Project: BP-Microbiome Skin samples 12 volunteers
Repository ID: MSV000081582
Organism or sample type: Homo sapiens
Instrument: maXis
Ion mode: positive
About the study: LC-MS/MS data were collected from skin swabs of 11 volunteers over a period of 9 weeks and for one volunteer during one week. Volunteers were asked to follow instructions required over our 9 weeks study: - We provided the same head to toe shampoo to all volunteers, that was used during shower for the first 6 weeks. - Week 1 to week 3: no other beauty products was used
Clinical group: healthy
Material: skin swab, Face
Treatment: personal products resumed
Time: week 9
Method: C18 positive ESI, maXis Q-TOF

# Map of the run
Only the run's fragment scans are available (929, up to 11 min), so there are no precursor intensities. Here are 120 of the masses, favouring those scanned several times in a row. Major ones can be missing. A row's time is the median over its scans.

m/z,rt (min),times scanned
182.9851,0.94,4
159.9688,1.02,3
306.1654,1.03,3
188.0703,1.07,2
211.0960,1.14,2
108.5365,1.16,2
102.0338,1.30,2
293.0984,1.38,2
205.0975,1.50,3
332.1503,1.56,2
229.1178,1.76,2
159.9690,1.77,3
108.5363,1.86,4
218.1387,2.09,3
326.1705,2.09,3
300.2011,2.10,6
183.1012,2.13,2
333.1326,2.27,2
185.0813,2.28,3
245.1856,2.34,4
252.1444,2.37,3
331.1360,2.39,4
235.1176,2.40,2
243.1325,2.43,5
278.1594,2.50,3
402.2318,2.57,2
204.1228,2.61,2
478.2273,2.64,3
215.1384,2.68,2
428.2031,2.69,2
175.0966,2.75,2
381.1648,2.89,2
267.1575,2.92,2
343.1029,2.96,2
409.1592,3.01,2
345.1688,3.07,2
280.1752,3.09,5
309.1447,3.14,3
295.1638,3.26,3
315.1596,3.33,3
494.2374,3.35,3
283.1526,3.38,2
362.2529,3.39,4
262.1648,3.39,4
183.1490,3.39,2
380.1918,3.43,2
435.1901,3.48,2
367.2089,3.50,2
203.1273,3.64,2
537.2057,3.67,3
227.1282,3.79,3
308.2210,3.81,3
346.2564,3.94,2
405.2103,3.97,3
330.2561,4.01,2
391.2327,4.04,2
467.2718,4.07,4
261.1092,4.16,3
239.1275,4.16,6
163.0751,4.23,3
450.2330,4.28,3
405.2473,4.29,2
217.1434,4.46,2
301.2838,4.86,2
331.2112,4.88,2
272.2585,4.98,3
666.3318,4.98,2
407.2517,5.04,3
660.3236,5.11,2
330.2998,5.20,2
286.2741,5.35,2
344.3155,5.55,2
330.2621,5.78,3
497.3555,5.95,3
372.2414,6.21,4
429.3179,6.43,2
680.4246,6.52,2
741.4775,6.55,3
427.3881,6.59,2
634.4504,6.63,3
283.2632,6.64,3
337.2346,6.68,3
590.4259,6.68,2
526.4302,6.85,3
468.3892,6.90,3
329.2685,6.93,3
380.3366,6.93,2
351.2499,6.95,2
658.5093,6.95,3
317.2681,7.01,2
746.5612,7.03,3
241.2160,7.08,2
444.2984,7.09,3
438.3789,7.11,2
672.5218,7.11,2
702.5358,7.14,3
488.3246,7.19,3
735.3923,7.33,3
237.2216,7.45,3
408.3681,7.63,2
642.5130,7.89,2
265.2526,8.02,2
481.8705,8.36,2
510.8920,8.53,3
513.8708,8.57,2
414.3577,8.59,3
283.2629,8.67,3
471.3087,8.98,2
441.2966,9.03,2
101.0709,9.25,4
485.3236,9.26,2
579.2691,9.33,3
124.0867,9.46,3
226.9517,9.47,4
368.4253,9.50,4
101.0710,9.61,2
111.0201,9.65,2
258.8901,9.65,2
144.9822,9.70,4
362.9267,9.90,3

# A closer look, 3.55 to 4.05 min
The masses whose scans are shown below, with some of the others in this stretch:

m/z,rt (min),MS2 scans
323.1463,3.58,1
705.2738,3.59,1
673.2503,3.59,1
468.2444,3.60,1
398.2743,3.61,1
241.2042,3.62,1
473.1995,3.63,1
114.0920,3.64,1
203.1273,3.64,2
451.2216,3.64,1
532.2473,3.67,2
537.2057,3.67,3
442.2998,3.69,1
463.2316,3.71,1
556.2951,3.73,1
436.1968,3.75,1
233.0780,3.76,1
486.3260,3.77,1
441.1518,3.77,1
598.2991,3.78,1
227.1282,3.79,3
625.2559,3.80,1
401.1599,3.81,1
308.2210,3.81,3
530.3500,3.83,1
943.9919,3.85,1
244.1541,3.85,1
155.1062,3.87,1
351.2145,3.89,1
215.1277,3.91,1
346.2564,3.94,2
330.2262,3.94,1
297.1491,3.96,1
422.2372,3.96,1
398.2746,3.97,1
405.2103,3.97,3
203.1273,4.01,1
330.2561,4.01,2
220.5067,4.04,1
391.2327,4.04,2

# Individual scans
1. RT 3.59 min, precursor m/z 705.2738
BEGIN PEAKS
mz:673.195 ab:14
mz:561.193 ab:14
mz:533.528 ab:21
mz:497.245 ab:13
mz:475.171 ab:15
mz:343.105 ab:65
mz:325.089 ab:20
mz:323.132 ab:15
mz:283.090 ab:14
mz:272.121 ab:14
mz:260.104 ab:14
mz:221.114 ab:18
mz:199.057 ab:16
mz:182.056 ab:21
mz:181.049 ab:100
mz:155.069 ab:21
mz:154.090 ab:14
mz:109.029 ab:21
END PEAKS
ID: Ion C35H45O15+, likely [M+H]+ of C35H44O15; structure open. Class: Lignan glycosides. A better scan would help confirm this.
Candidates for C35H44O15 [M+H]+, with the chance of each:
- 0.14 COc1cc(CC(CO)C(CO)Cc2ccc(OC3OC(COC(=O)c4cc(OC)c(O)c(OC)c4)C(O)C(O)C3O)c(OC)c2)ccc1O (in silico)
- 0.86 other
Peak assignments:
- 109.029: C6H5O2+
- 155.069: C8H11O3+
- 181.049: C9H9O4+
- 323.132: C13H23O9+
- 325.089: C15H17O8+
- 343.105: C15H19O9+
- 561.193: C28H33O12+

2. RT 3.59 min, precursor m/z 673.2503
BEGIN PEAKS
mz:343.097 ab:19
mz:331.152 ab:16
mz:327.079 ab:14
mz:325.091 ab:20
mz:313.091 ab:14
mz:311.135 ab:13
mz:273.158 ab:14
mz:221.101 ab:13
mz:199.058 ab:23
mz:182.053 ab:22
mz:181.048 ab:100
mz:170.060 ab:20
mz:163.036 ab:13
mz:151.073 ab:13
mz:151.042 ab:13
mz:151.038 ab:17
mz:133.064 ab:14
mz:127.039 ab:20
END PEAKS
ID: Tentative composition C32H42NaO14+. A better scan would help confirm this.
Peak assignments:
- 127.039: C6H7O3+
- 133.064: C9H9O+
- 151.038: C8H7O3+
- 151.073: C7H12NaO2+
- 163.036: C7H8NaO3+
- 221.101: C9H17O6+
- 311.135: C12H23O9+

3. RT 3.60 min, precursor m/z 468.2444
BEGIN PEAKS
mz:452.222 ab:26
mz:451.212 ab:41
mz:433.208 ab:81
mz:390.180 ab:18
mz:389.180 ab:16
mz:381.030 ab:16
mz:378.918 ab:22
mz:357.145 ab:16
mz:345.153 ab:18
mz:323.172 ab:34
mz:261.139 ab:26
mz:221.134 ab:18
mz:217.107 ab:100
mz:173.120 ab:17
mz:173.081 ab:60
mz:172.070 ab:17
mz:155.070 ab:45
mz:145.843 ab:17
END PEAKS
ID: Ion C20H38NO11+, likely [M+NH4]+ of C20H34O11; structure open. Class: Carboxylic acids and derivatives. A better scan would help confirm this.
Candidates for C20H34O11 [M+NH4]+, with the chance of each:
- 0.06 O=C(O)CCCCC(=O)OCCOCCOCCOCCOC(=O)CCCCC(=O)O
- 0.05 O=C(CCCCC(=O)OCCOCCOC(=O)CCCCC(=O)OCCO)OCCO (in silico)
- 0.89 other
Peak assignments:
- 155.070: C8H11O3+
- 173.081: C8H13O4+
- 217.107: C10H17O5+
- 221.134: C17H17+
- 323.172: C14H27O8+
- 389.180: C18H29O9+
- 433.208: C20H33O10+

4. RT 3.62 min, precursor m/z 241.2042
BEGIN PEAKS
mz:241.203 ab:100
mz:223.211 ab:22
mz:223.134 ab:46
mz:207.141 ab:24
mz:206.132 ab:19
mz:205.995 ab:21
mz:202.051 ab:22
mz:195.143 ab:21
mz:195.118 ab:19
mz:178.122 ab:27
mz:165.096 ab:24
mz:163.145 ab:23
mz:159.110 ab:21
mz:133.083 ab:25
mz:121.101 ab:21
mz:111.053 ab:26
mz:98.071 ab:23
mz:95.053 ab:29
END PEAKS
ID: Not annotated.

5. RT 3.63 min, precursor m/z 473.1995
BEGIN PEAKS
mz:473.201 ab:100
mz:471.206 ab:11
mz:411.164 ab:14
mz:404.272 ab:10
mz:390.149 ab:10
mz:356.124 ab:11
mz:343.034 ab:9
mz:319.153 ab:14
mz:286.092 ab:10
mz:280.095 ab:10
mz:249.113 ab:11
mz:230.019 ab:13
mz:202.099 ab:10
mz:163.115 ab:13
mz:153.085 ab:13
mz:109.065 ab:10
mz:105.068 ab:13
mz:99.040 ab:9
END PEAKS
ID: Appears at about the same time as scan 3, and together they fit one molecule, C20H34O11, as [M+NH4]+ there and [M+Na]+ here. That would make the ion C20H34NaO11+.
Peak assignments:
- 109.065: C7H9O+
- 249.113: C14H17O4+
- 473.201: C20H34NaO11+ precursor

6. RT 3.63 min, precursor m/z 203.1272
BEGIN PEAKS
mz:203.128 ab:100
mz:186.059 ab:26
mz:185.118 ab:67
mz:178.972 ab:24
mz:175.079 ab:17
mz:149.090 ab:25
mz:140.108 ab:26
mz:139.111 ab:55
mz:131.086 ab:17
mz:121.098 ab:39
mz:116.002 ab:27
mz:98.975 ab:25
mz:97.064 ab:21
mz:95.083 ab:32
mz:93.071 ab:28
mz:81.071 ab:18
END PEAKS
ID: Ion C10H19O4+, likely [M+H]+ of C10H18O4; structure open.

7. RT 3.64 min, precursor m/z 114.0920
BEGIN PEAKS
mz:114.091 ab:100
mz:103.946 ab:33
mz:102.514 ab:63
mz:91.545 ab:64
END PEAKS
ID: Tentative composition C6H12NO+. A better scan would help confirm this. Much of the strong signal is not assigned to this ion.

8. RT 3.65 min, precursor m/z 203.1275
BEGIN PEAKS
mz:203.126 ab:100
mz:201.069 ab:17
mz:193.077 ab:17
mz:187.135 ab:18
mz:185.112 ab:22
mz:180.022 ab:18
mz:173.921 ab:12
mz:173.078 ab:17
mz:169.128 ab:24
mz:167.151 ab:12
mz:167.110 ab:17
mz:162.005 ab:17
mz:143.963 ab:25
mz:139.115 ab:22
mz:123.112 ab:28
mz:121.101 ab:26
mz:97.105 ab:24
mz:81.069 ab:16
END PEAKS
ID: Tentative composition C10H19O4+. Much of the strong signal is not assigned to this ion.

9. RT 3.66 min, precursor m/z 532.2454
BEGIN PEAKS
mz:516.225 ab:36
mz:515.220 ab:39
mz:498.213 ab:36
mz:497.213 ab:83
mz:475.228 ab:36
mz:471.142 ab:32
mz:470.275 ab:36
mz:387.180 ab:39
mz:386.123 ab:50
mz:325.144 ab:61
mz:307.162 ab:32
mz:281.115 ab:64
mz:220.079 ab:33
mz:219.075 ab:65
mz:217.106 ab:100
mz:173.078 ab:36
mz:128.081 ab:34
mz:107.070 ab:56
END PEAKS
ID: Losses from the precursor: NH3 to 515.220. By mass alone: 107.070 C4H11O3+. Formula candidates: C27H38N3O6S+ 0.11.

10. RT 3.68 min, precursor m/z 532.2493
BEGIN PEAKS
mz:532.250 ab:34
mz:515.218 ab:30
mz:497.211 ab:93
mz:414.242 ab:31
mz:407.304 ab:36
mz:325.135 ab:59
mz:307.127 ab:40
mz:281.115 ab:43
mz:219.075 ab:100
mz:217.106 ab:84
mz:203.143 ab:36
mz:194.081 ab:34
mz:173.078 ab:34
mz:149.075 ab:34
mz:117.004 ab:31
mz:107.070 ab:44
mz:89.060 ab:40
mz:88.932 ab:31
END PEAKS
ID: Losses from the precursor: H2O + NH3 to 497.211. By mass alone: 107.070 C4H11O3+, 89.060 C4H9O2+.

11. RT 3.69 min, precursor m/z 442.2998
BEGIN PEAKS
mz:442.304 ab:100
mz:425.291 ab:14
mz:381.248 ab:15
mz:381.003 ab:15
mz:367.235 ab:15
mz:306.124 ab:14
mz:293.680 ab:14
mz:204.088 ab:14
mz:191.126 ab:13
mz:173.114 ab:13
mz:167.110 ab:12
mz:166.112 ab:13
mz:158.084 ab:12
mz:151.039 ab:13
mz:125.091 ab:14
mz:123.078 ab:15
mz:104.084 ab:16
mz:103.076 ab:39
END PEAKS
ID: No annotation.

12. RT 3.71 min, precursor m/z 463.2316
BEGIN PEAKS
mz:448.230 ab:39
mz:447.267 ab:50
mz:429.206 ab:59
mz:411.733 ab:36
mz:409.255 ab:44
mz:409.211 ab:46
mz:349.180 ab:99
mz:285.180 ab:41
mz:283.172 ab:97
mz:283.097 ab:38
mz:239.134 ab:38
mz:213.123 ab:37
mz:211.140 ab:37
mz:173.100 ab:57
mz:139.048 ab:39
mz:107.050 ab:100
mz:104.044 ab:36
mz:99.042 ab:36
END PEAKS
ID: Tentative composition C25H35O8+. A better scan would help confirm this. Much of the strong signal is not assigned to this ion.

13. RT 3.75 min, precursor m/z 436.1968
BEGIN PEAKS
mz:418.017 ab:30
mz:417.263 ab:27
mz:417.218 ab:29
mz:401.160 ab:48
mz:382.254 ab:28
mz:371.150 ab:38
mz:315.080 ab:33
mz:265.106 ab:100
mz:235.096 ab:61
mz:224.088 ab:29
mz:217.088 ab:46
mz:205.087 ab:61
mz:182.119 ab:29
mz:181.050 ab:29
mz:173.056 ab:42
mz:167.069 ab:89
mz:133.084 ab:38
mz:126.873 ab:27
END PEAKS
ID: Tentative composition C22H30NO8+.
Peak assignments:
- 167.069: C9H11O3+
- 181.050: C9H9O4+
- 182.119: C10H16NO2+
- 205.087: C12H13O3+
- 217.088: C13H13O3+
- 235.096: C13H15O4+
- 265.106: C14H17O5+
- 371.150: C21H23O6+
- 401.160: C22H25O7+

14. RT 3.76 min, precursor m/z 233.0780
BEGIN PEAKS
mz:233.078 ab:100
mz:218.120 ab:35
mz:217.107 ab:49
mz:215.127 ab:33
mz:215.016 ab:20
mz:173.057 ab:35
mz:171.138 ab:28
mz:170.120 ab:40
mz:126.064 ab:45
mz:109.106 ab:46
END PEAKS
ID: Tentative composition C11H14NaO4+. A better scan would help confirm this. Much of the strong signal is not assigned to this ion.

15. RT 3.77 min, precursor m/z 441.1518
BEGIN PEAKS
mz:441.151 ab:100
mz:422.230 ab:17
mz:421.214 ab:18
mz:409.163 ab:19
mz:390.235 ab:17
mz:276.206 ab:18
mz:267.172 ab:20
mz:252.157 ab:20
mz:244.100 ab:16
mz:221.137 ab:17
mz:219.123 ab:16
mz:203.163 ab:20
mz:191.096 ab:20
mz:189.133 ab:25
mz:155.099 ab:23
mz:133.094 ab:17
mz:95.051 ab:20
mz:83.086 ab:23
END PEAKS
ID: Tentative composition C22H26NaO8+. Another ion of the same compound would help confirm this.

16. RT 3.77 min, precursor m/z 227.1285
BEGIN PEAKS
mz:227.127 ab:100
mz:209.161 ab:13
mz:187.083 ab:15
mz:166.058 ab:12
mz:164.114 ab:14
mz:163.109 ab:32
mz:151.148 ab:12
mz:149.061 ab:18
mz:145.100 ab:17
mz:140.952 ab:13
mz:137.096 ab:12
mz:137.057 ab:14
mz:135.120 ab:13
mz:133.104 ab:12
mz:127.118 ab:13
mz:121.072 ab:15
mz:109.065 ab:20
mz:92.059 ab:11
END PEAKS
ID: Tentative composition C12H19O4+.

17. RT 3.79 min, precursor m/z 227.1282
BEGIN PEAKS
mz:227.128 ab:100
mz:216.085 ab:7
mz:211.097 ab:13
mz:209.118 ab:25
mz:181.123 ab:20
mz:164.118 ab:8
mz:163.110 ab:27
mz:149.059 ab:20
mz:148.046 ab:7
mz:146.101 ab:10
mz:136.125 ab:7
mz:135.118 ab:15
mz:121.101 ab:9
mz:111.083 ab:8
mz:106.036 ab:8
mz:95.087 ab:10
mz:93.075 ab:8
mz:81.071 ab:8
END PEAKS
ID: The ion is C12H19O4+.

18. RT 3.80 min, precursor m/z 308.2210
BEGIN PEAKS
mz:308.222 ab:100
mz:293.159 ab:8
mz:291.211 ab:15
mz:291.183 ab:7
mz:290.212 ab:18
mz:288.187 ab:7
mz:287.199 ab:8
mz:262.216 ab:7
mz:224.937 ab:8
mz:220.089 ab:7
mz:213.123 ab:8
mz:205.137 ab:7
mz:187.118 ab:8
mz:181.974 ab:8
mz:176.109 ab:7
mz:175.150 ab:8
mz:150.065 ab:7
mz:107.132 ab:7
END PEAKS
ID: Tentative composition C18H30NO3+. A better scan would help confirm this.

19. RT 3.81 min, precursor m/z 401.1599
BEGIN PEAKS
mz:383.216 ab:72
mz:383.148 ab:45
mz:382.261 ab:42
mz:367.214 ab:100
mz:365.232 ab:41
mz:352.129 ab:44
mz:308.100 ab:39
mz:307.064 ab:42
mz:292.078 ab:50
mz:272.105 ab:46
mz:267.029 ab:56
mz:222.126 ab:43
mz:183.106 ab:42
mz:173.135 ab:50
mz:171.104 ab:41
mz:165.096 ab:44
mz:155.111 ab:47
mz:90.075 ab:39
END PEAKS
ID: Tentative composition C22H25O7+. A better scan would help confirm this. Much of the strong signal is not assigned to this ion.

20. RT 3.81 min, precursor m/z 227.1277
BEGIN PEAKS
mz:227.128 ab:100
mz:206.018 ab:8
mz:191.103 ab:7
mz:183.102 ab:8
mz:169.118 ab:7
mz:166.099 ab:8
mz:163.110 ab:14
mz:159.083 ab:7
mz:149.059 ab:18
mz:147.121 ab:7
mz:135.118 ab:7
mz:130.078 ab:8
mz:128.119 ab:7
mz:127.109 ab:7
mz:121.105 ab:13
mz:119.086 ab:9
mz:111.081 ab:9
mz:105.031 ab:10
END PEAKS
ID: Tentative composition C12H19O4+.

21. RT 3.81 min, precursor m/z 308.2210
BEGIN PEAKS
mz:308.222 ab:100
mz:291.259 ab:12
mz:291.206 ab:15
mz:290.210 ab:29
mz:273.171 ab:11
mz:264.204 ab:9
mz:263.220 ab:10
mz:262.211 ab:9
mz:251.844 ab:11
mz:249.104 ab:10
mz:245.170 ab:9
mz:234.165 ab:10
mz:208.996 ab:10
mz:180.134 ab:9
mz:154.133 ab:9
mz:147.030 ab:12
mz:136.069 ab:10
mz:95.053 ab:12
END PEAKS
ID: Tentative composition C18H30NO3+. A better scan would help confirm this.

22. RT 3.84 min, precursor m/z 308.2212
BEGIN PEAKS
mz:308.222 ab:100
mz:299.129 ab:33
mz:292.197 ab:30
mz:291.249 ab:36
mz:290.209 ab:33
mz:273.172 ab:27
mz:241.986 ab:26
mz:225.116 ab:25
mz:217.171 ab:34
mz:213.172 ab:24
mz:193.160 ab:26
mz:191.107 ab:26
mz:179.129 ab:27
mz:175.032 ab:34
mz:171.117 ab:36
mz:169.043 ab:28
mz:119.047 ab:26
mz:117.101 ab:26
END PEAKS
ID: The ion is C18H30NO3+. A better scan would help confirm this. Much of the strong signal is not assigned to this ion.

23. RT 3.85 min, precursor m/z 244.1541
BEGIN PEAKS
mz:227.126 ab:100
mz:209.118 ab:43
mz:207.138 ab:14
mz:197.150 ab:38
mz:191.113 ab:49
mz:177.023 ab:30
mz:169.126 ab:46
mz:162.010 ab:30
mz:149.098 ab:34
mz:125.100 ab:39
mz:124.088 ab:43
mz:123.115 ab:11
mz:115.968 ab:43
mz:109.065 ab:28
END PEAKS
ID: Tentative composition C12H22NO4+.

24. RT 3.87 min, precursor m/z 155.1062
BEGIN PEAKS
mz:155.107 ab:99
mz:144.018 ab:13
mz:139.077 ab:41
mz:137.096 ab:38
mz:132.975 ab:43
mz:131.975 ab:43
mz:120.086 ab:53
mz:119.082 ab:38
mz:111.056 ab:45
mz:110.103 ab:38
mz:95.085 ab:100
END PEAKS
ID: Ion C9H15O2+, likely [M+H]+ of C9H14O2; structure open.

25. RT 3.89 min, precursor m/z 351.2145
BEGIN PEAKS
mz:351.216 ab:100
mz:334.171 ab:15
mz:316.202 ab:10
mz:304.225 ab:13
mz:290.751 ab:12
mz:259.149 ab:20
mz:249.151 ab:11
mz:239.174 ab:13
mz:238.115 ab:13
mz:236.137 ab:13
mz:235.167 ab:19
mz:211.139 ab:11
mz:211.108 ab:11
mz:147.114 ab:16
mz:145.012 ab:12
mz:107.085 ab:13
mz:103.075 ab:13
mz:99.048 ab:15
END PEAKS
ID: Tentative composition C20H31O5+. A better scan would help confirm this.

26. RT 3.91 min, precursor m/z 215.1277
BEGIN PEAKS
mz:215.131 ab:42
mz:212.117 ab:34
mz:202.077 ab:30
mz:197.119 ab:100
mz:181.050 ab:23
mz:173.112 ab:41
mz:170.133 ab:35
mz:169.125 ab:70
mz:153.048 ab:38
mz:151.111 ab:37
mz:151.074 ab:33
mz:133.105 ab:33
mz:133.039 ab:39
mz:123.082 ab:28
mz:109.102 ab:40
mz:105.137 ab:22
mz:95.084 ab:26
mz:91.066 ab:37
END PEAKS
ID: Tentative composition C11H19O4+. Much of the strong signal is not assigned to this ion.

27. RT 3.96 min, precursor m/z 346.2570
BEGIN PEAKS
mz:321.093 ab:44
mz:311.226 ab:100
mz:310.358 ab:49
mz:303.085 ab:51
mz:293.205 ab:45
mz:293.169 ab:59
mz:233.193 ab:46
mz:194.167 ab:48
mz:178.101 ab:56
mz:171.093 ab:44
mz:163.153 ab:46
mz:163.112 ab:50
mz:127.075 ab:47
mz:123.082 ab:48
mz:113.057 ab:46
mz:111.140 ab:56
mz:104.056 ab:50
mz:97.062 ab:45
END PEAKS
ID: Tentative composition C18H36NO5+. A better scan would help confirm this. Much of the strong signal is not assigned to this ion.

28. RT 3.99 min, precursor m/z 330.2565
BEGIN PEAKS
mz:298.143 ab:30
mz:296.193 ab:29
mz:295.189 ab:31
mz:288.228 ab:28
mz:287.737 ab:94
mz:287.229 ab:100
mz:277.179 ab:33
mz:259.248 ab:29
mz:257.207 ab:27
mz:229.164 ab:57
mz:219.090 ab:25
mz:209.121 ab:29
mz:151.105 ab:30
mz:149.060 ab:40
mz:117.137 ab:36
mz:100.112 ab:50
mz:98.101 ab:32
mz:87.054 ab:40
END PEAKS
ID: By mass alone: 117.137 C6H17N2+, 100.112 C6H14N+, 87.054 C3H7N2O+.

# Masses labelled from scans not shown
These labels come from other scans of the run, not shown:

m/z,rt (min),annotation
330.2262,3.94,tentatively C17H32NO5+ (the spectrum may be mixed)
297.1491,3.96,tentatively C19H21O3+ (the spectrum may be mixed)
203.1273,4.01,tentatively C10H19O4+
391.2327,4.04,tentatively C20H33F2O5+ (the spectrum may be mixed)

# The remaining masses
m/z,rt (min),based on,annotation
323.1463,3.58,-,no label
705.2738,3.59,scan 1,probably C35H44O15 [M+H]+
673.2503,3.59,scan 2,tentatively C32H42NaO14+
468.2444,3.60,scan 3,probably C20H34O11 [M+NH4]+
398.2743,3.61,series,"likely an ethoxylated polymer, one of a series 44.026 Da apart in neutral mass"
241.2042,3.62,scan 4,no label
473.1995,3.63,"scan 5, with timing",probably [M+Na]+ of the molecule that gives 468.2444 (C20H34O11)
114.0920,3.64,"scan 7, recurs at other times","tentatively C6H12NO+ (the spectrum may be mixed) (perhaps background, or a peak's tail)"
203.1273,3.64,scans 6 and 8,probably C10H18O4 [M+H]+
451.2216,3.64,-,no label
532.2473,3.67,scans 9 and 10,no label
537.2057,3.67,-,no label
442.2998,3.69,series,"likely an ethoxylated polymer, one of a series 44.026 Da apart in neutral mass"
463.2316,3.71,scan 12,tentatively C25H35O8+ (the spectrum may be mixed)
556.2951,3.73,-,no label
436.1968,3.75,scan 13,tentatively C22H30NO8+
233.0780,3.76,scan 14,tentatively C11H14NaO4+ (the spectrum may be mixed)
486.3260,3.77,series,"likely an ethoxylated polymer, one of a series 44.026 Da apart in neutral mass"
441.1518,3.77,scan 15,tentatively C22H26NaO8+
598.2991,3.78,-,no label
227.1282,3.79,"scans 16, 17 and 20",tentatively C12H19O4+
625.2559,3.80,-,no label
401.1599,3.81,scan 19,tentatively C22H25O7+ (the spectrum may be mixed)
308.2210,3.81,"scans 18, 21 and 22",tentatively C18H30NO3+
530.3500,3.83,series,"likely an ethoxylated polymer, one of a series 44.026 Da apart in neutral mass"
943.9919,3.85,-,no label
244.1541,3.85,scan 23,tentatively C12H22NO4+
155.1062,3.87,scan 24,probably C9H14O2 [M+H]+
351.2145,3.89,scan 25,tentatively C20H31O5+
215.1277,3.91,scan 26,tentatively C11H19O4+ (the spectrum may be mixed)
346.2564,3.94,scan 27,tentatively C18H36NO5+ (the spectrum may be mixed)
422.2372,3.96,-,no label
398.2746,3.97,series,"likely an ethoxylated polymer, one of a series 44.026 Da apart in neutral mass"
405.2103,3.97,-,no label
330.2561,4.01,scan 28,no label
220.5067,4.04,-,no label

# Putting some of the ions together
- At 3.60 min, 2 masses probably come from one molecule, C20H34O11: 468.2444 [M+NH4]+ and 473.1995 [M+Na]+.